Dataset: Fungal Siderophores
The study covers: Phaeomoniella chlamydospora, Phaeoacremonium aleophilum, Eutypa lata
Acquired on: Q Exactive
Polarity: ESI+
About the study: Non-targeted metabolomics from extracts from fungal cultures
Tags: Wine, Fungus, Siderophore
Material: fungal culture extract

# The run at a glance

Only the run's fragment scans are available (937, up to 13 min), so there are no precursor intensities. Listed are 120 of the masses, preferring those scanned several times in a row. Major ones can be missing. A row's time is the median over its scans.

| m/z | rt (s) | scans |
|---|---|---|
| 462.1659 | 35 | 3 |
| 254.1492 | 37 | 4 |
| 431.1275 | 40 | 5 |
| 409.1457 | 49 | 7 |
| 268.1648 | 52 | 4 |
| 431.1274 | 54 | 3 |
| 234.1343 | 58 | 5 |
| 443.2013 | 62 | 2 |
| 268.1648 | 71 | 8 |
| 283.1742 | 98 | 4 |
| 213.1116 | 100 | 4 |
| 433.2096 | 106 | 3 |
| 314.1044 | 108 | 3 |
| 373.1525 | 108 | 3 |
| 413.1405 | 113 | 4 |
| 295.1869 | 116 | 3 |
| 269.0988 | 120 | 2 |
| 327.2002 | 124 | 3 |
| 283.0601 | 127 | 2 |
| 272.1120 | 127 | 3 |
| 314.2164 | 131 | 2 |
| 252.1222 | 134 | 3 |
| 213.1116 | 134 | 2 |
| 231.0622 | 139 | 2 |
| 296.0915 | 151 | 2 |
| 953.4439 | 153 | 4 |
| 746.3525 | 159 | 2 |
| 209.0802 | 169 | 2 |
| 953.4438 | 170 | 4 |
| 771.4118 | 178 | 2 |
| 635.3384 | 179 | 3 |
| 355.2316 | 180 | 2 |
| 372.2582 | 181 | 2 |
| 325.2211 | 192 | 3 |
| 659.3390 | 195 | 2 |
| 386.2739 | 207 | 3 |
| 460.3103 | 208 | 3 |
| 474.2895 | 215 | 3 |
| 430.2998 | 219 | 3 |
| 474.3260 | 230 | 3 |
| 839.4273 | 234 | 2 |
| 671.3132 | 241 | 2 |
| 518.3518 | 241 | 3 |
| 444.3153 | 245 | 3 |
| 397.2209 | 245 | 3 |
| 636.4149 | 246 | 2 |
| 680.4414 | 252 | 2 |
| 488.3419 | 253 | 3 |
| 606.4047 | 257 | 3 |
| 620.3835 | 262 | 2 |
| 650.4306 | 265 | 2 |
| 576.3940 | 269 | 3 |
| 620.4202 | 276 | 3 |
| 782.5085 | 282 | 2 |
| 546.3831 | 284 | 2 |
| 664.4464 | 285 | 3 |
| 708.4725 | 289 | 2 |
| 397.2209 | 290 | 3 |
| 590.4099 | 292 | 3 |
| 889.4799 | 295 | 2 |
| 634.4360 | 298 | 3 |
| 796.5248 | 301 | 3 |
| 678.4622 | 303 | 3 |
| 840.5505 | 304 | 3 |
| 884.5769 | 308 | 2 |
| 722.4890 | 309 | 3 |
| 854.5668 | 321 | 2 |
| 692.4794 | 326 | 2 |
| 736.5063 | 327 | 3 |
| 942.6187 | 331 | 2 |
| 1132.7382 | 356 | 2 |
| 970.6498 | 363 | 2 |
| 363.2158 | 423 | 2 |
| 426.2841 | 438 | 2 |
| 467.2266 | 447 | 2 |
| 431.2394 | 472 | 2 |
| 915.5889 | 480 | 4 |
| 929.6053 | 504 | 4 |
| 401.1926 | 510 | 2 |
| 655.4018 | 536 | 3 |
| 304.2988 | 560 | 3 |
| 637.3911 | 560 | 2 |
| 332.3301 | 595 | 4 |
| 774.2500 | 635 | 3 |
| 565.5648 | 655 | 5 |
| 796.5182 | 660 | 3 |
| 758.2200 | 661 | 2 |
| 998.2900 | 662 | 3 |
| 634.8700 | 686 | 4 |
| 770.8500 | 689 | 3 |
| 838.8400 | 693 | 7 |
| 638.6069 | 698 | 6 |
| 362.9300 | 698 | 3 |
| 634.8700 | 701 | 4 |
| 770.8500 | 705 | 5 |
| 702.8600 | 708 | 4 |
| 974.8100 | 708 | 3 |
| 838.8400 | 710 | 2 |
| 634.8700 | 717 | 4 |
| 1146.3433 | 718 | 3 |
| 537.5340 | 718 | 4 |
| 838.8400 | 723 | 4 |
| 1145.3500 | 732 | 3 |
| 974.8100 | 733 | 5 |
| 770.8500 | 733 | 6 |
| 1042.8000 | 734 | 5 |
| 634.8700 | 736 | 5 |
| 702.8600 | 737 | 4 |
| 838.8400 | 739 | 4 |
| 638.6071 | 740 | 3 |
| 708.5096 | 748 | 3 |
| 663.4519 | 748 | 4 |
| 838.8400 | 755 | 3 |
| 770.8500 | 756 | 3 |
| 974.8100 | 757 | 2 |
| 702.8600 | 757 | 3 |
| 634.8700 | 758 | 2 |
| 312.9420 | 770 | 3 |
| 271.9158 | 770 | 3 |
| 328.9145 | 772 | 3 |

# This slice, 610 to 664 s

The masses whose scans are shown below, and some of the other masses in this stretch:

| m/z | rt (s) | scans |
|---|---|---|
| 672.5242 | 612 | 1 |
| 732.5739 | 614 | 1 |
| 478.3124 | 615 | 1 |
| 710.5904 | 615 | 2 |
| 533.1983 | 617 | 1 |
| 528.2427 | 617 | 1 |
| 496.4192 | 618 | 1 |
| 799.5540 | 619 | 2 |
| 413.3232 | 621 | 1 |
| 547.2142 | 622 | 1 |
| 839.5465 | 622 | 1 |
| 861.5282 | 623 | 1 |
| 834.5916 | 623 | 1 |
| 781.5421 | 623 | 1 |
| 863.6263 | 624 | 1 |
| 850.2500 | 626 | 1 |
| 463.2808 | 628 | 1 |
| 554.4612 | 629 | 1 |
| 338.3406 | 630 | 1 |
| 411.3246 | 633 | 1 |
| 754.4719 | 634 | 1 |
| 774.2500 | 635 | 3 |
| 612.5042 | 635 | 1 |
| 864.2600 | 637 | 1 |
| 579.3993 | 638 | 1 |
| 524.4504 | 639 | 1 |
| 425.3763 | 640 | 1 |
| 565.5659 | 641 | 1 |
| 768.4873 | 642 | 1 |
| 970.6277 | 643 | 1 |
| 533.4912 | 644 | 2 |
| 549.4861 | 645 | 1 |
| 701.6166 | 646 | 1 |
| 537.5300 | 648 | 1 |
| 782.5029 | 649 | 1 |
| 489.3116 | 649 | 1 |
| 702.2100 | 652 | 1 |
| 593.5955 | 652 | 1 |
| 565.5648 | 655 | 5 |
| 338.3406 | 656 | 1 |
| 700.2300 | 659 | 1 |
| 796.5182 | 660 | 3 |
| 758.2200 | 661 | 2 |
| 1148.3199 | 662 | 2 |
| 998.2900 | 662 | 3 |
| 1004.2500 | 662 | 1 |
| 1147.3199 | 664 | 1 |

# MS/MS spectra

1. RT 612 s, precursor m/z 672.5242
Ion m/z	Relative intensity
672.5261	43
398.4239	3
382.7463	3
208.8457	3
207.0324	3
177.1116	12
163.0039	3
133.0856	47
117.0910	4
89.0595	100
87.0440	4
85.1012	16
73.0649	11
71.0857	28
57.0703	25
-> [M+NH4]+ of C34H70O11; a weak lead is CCCCCCCCCCCCCCOCCOCCOCCOCCOCCOCCOCCOCCOCCOCCO or something close to it. Estimated probability 0.60. Likely class: Organooxygen compounds.
Assigned peaks:
57.0703 = C4H9+
71.0857 = C5H11+
73.0649 = C4H9O+
85.1012 = C6H13+
87.0440 = C4H7O2+
89.0595 = C4H9O2+
133.0856 = C6H13O3+
177.1116 = C8H17O4+
672.5261 = C34H74NO11+ precursor

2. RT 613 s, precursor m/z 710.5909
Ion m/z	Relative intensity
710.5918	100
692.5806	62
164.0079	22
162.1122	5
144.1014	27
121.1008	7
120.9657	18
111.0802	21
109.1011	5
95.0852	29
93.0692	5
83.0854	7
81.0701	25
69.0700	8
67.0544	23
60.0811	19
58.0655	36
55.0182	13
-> Best ion formula, uncertain: C42H80NO7+.
Assigned peaks:
55.0182 = C3H3O+
58.0655 = C3H8N+
60.0811 = C3H10N+
67.0544 = C5H7+
69.0700 = C5H9+
81.0701 = C6H9+
83.0854 = C6H11+
93.0692 = C7H9+
95.0852 = C7H11+
109.1011 = C8H13+
111.0802 = C7H11O+
121.1008 = C9H13+
144.1014 = C7H14NO2+
162.1122 = C7H16NO3+
692.5806 = C42H78NO6+ (loss of H2O)
710.5918 = C42H80NO7+ precursor

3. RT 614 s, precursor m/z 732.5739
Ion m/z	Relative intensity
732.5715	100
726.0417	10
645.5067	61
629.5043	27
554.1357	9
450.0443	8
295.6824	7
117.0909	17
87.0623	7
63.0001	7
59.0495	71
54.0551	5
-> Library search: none. No confident formula. By mass alone: 117.0909 C6H13O2+, 59.0495 C3H7O+.

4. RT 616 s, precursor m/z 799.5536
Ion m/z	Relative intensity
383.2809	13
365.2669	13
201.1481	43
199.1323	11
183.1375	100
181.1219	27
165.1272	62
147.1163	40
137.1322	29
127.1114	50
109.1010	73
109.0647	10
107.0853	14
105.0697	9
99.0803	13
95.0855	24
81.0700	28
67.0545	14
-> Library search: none. No confident formula. By mass alone: 165.1272 C11H17O+, 147.1163 C11H15+, 137.1322 C10H17+, 127.1114 C8H15O+, 109.1010 C8H13+, 109.0647 C7H9O+, 107.0853 C8H11+, 105.0697 C8H9+, 99.0803 C6H11O+, 95.0855 C7H11+, 81.0700 C6H9+, 67.0545 C5H7+.

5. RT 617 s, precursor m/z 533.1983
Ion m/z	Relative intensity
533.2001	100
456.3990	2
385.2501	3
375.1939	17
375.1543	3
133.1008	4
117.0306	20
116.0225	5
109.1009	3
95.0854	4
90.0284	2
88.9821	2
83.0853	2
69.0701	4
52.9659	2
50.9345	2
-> C26H38NaO6S2+; most likely C26H38O6S2 as [M+Na]+. No structure assigned. This scan alone may not settle the call. Estimated probability 0.78.
Candidates for C26H38O6S2 [M+Na]+, with the chance of each:
CCCCCCCCCCCCCC(S(=O)(=O)Oc1ccccc1)S(=O)(=O)Oc1ccccc1 (in silico): 10%
not listed: 90%
Assigned peaks:
69.0701 = C5H9+
83.0853 = C6H11+
95.0854 = C7H11+
109.1009 = C8H13+
116.0225 = C6H5NaO+•
117.0306 = C6H6NaO+
133.1008 = C10H13+
375.1939 = C25H27O3+
533.2001 = C26H38NaO6S2+ precursor

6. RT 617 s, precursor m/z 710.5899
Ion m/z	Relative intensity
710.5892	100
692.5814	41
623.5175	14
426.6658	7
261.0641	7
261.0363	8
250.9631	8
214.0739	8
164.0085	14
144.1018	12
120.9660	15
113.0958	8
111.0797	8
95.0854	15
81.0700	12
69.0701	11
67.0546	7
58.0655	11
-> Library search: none. No confident formula. By mass alone: 144.1018 C7H14NO2+, 113.0958 C7H13O+, 111.0797 C7H11O+, 95.0854 C7H11+, 81.0700 C6H9+, 69.0701 C5H9+, 58.0655 C3H8N+.

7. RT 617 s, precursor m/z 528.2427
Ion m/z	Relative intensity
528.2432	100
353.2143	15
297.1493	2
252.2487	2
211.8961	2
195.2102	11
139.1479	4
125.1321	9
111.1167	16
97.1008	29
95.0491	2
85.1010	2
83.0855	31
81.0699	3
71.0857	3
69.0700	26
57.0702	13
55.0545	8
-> Elutes with scan 5, and the two masses fit one molecule, C26H38O6S2, as [M+Na]+ there and [M+NH4]+ here. So this ion is probably C26H42NO6S2+.
Assigned peaks:
55.0545 = C4H7+
57.0702 = C4H9+
69.0700 = C5H9+
71.0857 = C5H11+
81.0699 = C6H9+
83.0855 = C6H11+
85.1010 = C6H13+
95.0491 = C6H7O+
97.1008 = C7H13+
111.1167 = C8H15+
125.1321 = C9H17+
139.1479 = C10H19+
195.2102 = C14H27+
353.2143 = C20H33O3S+ (loss of C6H9NO3S)
528.2432 = C26H42NO6S2+ precursor

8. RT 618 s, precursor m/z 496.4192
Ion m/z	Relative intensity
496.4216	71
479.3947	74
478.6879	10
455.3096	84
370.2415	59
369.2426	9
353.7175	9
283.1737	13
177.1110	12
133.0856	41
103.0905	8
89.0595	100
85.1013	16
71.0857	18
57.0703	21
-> C26H58NO7+; most likely C26H54O7 as [M+NH4]+. No structure assigned. Estimated probability 0.71.
Candidates for C26H54O7 [M+NH4]+, with the chance of each:
3,6,9,12,15,18-Hexaoxadotriacontan-1-ol, CCCCCCCCCCCCCCOCCOCCOCCOCCOCCOCCO: 39%
not listed: 61%
Assigned peaks:
57.0703 = C4H9+
71.0857 = C5H11+
85.1013 = C6H13+
283.1737 = C12H27O7+
479.3947 = C26H55O7+ (loss of NH3)
496.4216 = C26H58NO7+ precursor

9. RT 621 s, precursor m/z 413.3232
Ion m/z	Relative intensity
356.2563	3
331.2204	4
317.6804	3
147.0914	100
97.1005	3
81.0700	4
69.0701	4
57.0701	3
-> The ion is C22H46NaO5+. This ion alone may not settle the call.

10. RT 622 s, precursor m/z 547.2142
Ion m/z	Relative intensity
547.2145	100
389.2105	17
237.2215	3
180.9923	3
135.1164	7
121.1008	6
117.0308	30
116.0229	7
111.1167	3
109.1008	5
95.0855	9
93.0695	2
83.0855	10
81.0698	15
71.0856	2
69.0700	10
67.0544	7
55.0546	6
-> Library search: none. No confident formula. By mass alone: 135.1164 C10H15+, 121.1008 C9H13+, 111.1167 C8H15+, 109.1008 C8H13+, 95.0855 C7H11+, 93.0695 C7H9+, 83.0855 C6H11+, 81.0698 C6H9+, 71.0856 C5H11+, 69.0700 C5H9+, 67.0544 C5H7+, 55.0546 C4H7+.

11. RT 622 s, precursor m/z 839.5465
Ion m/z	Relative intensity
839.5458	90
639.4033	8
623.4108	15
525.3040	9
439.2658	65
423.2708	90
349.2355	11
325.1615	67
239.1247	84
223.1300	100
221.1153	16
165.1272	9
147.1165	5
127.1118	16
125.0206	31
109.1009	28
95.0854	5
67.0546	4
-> C44H80NaO13+; most likely C44H80O13 as [M+Na]+. No structure assigned. This ion alone may not settle the call. Estimated probability 0.89.
Assigned peaks:
95.0854 = C7H11+
109.1009 = C8H13+
125.0206 = C4H6NaO3+
127.1118 = C8H15O+
147.1165 = C11H15+
165.1272 = C11H17O+
221.1153 = C11H18NaO3+
223.1300 = C11H20NaO3+
239.1247 = C11H20NaO4+
325.1615 = C15H26NaO6+
349.2355 = C21H33O4+
423.2708 = C22H40NaO6+
439.2658 = C22H40NaO7+
525.3040 = C28H45O9+
623.4108 = C33H60NaO9+
839.5458 = C44H80NaO13+ precursor

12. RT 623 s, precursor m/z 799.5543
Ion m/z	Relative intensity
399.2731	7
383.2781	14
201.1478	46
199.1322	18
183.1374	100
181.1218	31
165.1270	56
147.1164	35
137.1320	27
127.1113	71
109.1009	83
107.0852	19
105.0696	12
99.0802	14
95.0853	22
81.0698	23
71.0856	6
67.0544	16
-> Appears at about the same time as scan 11, and together they fit one molecule, C44H80O13, as [M+Na]+ there and [M+H-H2O]+ here. Going by this scan only: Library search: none. No confident formula. By mass alone: 165.1270 C11H17O+, 147.1164 C11H15+, 137.1320 C10H17+, 127.1113 C8H15O+, 109.1009 C8H13+, 107.0852 C8H11+, 105.0696 C8H9+, 99.0802 C6H11O+, 95.0853 C7H11+, 81.0698 C6H9+, 71.0856 C5H11+, 67.0544 C5H7+.

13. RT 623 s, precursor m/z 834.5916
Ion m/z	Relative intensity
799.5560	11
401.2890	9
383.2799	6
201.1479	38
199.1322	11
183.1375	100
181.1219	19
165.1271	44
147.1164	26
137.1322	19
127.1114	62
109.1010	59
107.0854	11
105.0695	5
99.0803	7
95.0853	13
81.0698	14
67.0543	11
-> Appears at about the same time as scan 11, and the two masses fit one molecule, C44H80O13, as [M+Na]+ there and [M+NH4]+ here. So this ion is probably C44H84NO13+.
Assigned peaks:
67.0543 = C5H7+
81.0698 = C6H9+
95.0853 = C7H11+
99.0803 = C6H11O+
105.0695 = C8H9+
107.0854 = C8H11+
109.1010 = C8H13+
127.1114 = C8H15O+
137.1322 = C10H17+
147.1164 = C11H15+
165.1271 = C11H17O+
181.1219 = C11H17O2+
183.1375 = C11H19O2+
199.1322 = C11H19O3+
201.1479 = C11H21O3+
401.2890 = C22H41O6+
799.5560 = C44H79O12+ (loss of H2O + NH3)

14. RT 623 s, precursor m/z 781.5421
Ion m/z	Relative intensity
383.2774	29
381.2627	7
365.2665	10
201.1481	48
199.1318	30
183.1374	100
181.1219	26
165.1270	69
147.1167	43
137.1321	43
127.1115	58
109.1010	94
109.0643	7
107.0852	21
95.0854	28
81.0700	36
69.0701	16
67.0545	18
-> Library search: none. No confident formula. By mass alone: 165.1270 C11H17O+, 147.1167 C11H15+, 137.1321 C10H17+, 127.1115 C8H15O+, 109.1010 C8H13+, 109.0643 C7H9O+, 107.0852 C8H11+, 95.0854 C7H11+, 81.0700 C6H9+, 69.0701 C5H9+, 67.0545 C5H7+.

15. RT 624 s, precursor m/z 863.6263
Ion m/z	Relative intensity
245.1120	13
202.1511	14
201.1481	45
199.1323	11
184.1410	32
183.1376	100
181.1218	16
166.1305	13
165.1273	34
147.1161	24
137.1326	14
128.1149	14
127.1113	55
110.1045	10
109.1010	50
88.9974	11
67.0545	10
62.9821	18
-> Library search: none. No confident formula. By mass alone: 165.1273 C11H17O+, 147.1161 C11H15+, 137.1326 C10H17+, 127.1113 C8H15O+, 109.1010 C8H13+, 67.0545 C5H7+.

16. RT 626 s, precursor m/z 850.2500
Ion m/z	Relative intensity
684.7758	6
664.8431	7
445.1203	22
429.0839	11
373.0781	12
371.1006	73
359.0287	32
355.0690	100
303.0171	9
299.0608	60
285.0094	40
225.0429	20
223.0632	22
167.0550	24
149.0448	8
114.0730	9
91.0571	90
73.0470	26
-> Likely siloxane background ion. Estimated probability 0.95.

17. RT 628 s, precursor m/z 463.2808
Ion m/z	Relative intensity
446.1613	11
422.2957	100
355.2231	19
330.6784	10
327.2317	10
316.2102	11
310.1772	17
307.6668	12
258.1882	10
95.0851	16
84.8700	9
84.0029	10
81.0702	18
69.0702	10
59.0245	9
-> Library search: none. No confident formula. By mass alone: 95.0851 C7H11+, 81.0702 C6H9+, 69.0702 C5H9+.

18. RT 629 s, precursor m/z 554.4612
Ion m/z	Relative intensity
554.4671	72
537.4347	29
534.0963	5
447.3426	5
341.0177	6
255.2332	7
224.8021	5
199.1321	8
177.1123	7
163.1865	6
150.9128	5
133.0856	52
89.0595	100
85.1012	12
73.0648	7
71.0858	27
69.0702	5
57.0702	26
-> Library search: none. No confident formula. Precursor loses NH3 to 537.4347. By mass alone: 133.0856 C6H13O3+, 89.0595 C4H9O2+, 85.1012 C6H13+, 73.0648 C4H9O+, 71.0858 C5H11+, 69.0702 C5H9+, 57.0702 C4H9+.

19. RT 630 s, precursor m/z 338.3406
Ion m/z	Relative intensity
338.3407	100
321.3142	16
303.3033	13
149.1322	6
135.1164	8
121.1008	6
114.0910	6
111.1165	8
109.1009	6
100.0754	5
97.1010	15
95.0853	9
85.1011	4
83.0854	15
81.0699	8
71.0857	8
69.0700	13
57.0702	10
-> C22H44NO+; most likely C22H43NO as [M+H]+. No structure assigned. Estimated probability 0.97. Likely class: Fatty Acyls.
Assigned peaks:
57.0702 = C4H9+
69.0700 = C5H9+
71.0857 = C5H11+
81.0699 = C6H9+
83.0854 = C6H11+
85.1011 = C6H13+
95.0853 = C7H11+
97.1010 = C7H13+
100.0754 = C5H10NO+
109.1009 = C8H13+
111.1165 = C8H15+
114.0910 = C6H12NO+
121.1008 = C9H13+
135.1164 = C10H15+
149.1322 = C11H17+
303.3033 = C22H39+ (loss of H2O + NH3)
321.3142 = C22H41O+ (loss of NH3)
338.3407 = C22H44NO+ precursor

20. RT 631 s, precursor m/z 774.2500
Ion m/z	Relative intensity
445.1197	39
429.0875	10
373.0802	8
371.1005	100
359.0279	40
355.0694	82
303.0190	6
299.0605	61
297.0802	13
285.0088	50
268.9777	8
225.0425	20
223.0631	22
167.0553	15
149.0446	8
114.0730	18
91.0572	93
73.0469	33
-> Likely siloxane background ion. Estimated probability 0.95.

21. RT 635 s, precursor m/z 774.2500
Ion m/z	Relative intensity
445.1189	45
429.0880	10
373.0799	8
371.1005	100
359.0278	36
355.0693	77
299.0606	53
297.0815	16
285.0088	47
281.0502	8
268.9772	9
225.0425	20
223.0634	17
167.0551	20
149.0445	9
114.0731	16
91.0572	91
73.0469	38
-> Likely siloxane background ion. Estimated probability 0.95.

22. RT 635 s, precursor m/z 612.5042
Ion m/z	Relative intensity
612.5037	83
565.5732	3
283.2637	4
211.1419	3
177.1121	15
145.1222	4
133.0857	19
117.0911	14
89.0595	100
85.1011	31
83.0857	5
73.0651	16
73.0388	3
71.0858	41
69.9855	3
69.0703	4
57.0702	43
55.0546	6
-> [M+NH4]+ of C32H66O9; a weak lead is CCCCCCCCCCCCOCCOCCOCCOCCOCCOCCOCCOCCOCCCC or something close to it. Estimated probability 0.65. Likely class: Organooxygen compounds.
Assigned peaks:
55.0546 = C4H7+
57.0702 = C4H9+
71.0858 = C5H11+
73.0651 = C4H9O+
83.0857 = C6H11+
85.1011 = C6H13+
117.0911 = C6H13O2+
145.1222 = C8H17O2+
612.5037 = C32H70NO9+ precursor

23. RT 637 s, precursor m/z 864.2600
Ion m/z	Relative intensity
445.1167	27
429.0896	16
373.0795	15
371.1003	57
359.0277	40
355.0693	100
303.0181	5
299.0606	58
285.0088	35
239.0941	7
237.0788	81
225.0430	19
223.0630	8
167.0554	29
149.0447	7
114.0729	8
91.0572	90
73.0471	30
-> Likely siloxane background ion. Estimated probability 0.95.

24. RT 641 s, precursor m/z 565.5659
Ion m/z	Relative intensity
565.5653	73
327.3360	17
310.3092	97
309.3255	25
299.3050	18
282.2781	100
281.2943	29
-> [M+H]+ of C36H72N2O2; probably N-[2-(hexadecanoylamino)ethyl]octadecanamide, CCCCCCCCCCCCCCCCCC(=O)NCCNC(=O)CCCCCCCCCCCCCCC or a near isomer. Estimated probability 0.73. Likely class: Fatty Acyls.
Assigned peaks:
281.2943 = C18H37N2+
282.2781 = C18H36NO+
299.3050 = C18H39N2O+
309.3255 = C20H41N2+
310.3092 = C20H40NO+
327.3360 = C20H43N2O+
565.5653 = C36H73N2O2+ precursor

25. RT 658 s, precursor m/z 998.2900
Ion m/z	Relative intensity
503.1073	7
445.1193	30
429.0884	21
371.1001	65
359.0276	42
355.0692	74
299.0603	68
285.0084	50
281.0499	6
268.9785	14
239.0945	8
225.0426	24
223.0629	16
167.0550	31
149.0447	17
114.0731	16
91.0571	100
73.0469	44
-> Likely siloxane background ion. Estimated probability 0.95.

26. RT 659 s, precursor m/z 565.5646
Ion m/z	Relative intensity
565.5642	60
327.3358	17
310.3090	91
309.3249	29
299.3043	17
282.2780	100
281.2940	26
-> [M+H]+ of C36H72N2O2; probably N-[2-(hexadecanoylamino)ethyl]octadecanamide, CCCCCCCCCCCCCCCCCC(=O)NCCNC(=O)CCCCCCCCCCCCCCC or a near isomer. Estimated probability 0.73. Likely class: Fatty Acyls.
Assigned peaks:
281.2940 = C18H37N2+
282.2780 = C18H36NO+
299.3043 = C18H39N2O+
309.3249 = C20H41N2+
310.3090 = C20H40NO+
327.3358 = C20H43N2O+
565.5642 = C36H73N2O2+ precursor

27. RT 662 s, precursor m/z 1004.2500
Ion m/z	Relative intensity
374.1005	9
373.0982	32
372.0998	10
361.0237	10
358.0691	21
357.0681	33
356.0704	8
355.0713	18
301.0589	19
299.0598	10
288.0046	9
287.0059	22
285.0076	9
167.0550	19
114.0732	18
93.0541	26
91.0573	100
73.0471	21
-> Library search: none. No confident formula. By mass alone: 93.0541 C3H9O3+.

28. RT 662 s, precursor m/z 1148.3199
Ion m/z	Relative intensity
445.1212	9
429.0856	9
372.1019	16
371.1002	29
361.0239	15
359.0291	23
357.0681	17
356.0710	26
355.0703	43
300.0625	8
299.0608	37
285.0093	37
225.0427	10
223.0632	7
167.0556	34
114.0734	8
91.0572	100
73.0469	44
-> Likely siloxane background ion. This scan alone may not settle the call. Estimated probability 0.93.

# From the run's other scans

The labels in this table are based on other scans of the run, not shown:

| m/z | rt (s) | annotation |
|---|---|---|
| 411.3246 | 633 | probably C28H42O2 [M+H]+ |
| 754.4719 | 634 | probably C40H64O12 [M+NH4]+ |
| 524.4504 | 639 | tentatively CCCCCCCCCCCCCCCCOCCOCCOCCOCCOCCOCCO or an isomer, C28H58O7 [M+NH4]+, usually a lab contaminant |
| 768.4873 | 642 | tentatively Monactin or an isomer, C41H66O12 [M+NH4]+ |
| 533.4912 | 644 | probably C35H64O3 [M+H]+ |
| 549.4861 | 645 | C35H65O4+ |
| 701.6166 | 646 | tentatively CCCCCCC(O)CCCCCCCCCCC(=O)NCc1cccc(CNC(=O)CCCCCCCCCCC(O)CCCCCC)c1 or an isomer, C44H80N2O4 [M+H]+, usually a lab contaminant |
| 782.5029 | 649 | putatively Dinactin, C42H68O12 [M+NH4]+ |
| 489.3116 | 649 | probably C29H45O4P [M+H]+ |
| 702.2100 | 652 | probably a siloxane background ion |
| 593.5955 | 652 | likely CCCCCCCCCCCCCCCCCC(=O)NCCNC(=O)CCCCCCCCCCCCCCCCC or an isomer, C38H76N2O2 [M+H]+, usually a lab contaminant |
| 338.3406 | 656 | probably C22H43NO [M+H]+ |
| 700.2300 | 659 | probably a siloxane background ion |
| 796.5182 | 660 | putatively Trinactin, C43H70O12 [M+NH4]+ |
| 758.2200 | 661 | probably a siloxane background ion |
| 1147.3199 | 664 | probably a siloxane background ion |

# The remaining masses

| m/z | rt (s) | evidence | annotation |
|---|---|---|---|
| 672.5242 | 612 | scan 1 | tentatively CCCCCCCCCCCCCCOCCOCCOCCOCCOCCOCCOCCOCCOCCOCCO or an isomer, C34H70O11 [M+NH4]+, usually a lab contaminant |
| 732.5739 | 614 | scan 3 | no label |
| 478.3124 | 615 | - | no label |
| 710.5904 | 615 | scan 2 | tentatively C42H80NO7+ |
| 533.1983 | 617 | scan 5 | probably C26H38O6S2 [M+Na]+ |
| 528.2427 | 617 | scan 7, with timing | probably [M+NH4]+ of the molecule that gives 533.1983 (C26H38O6S2) |
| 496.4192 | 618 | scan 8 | probably C26H54O7 [M+NH4]+ |
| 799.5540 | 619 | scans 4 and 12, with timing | probably [M+H-H2O]+ of the molecule that gives 834.5916 (C44H80O13) |
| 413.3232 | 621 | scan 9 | probably C22H46NaO5+ |
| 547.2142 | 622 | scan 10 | no label |
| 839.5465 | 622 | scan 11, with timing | probably [M+Na]+ of the molecule that gives 834.5916 (C44H80O13) |
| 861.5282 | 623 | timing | probably [M+2Na-H]+ of the molecule that gives 834.5916 (C44H80O13) |
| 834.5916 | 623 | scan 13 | probably C44H80O13 [M+NH4]+ |
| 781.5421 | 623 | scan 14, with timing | probably [M+H-2H2O]+ of the molecule that gives 834.5916 (C44H80O13) |
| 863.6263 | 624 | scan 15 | no label |
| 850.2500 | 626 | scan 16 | probably a siloxane background ion |
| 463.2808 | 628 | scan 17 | no label |
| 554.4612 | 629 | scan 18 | no label |
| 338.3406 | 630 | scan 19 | probably C22H43NO [M+H]+ |
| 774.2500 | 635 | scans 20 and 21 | probably a siloxane background ion |
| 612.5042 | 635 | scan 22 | tentatively CCCCCCCCCCCCOCCOCCOCCOCCOCCOCCOCCOCCOCCCC or an isomer, C32H66O9 [M+NH4]+, usually a lab contaminant |
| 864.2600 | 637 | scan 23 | probably a siloxane background ion |
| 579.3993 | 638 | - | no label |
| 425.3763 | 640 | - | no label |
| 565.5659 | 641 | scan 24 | likely N-[2-(hexadecanoylamino)ethyl]octadecanamide or an isomer, C36H72N2O2 [M+H]+, usually a lab contaminant |
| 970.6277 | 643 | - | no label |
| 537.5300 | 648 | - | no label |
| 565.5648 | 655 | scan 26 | likely N-[2-(hexadecanoylamino)ethyl]octadecanamide or an isomer, C36H72N2O2 [M+H]+, usually a lab contaminant |
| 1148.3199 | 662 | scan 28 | probably a siloxane background ion |
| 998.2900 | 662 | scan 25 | probably a siloxane background ion |
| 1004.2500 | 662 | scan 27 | no label |

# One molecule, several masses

- At 617 s, 2 masses probably come from one molecule, C26H38O6S2: 533.1983 [M+Na]+ and 528.2427 [M+NH4]+.
- At 623 s, 5 masses probably come from one molecule, C44H80O13: 834.5916 [M+NH4]+, 839.5465 [M+Na]+, 799.5540 [M+H-H2O]+, 781.5421 [M+H-2H2O]+ and 861.5282 [M+2Na-H]+.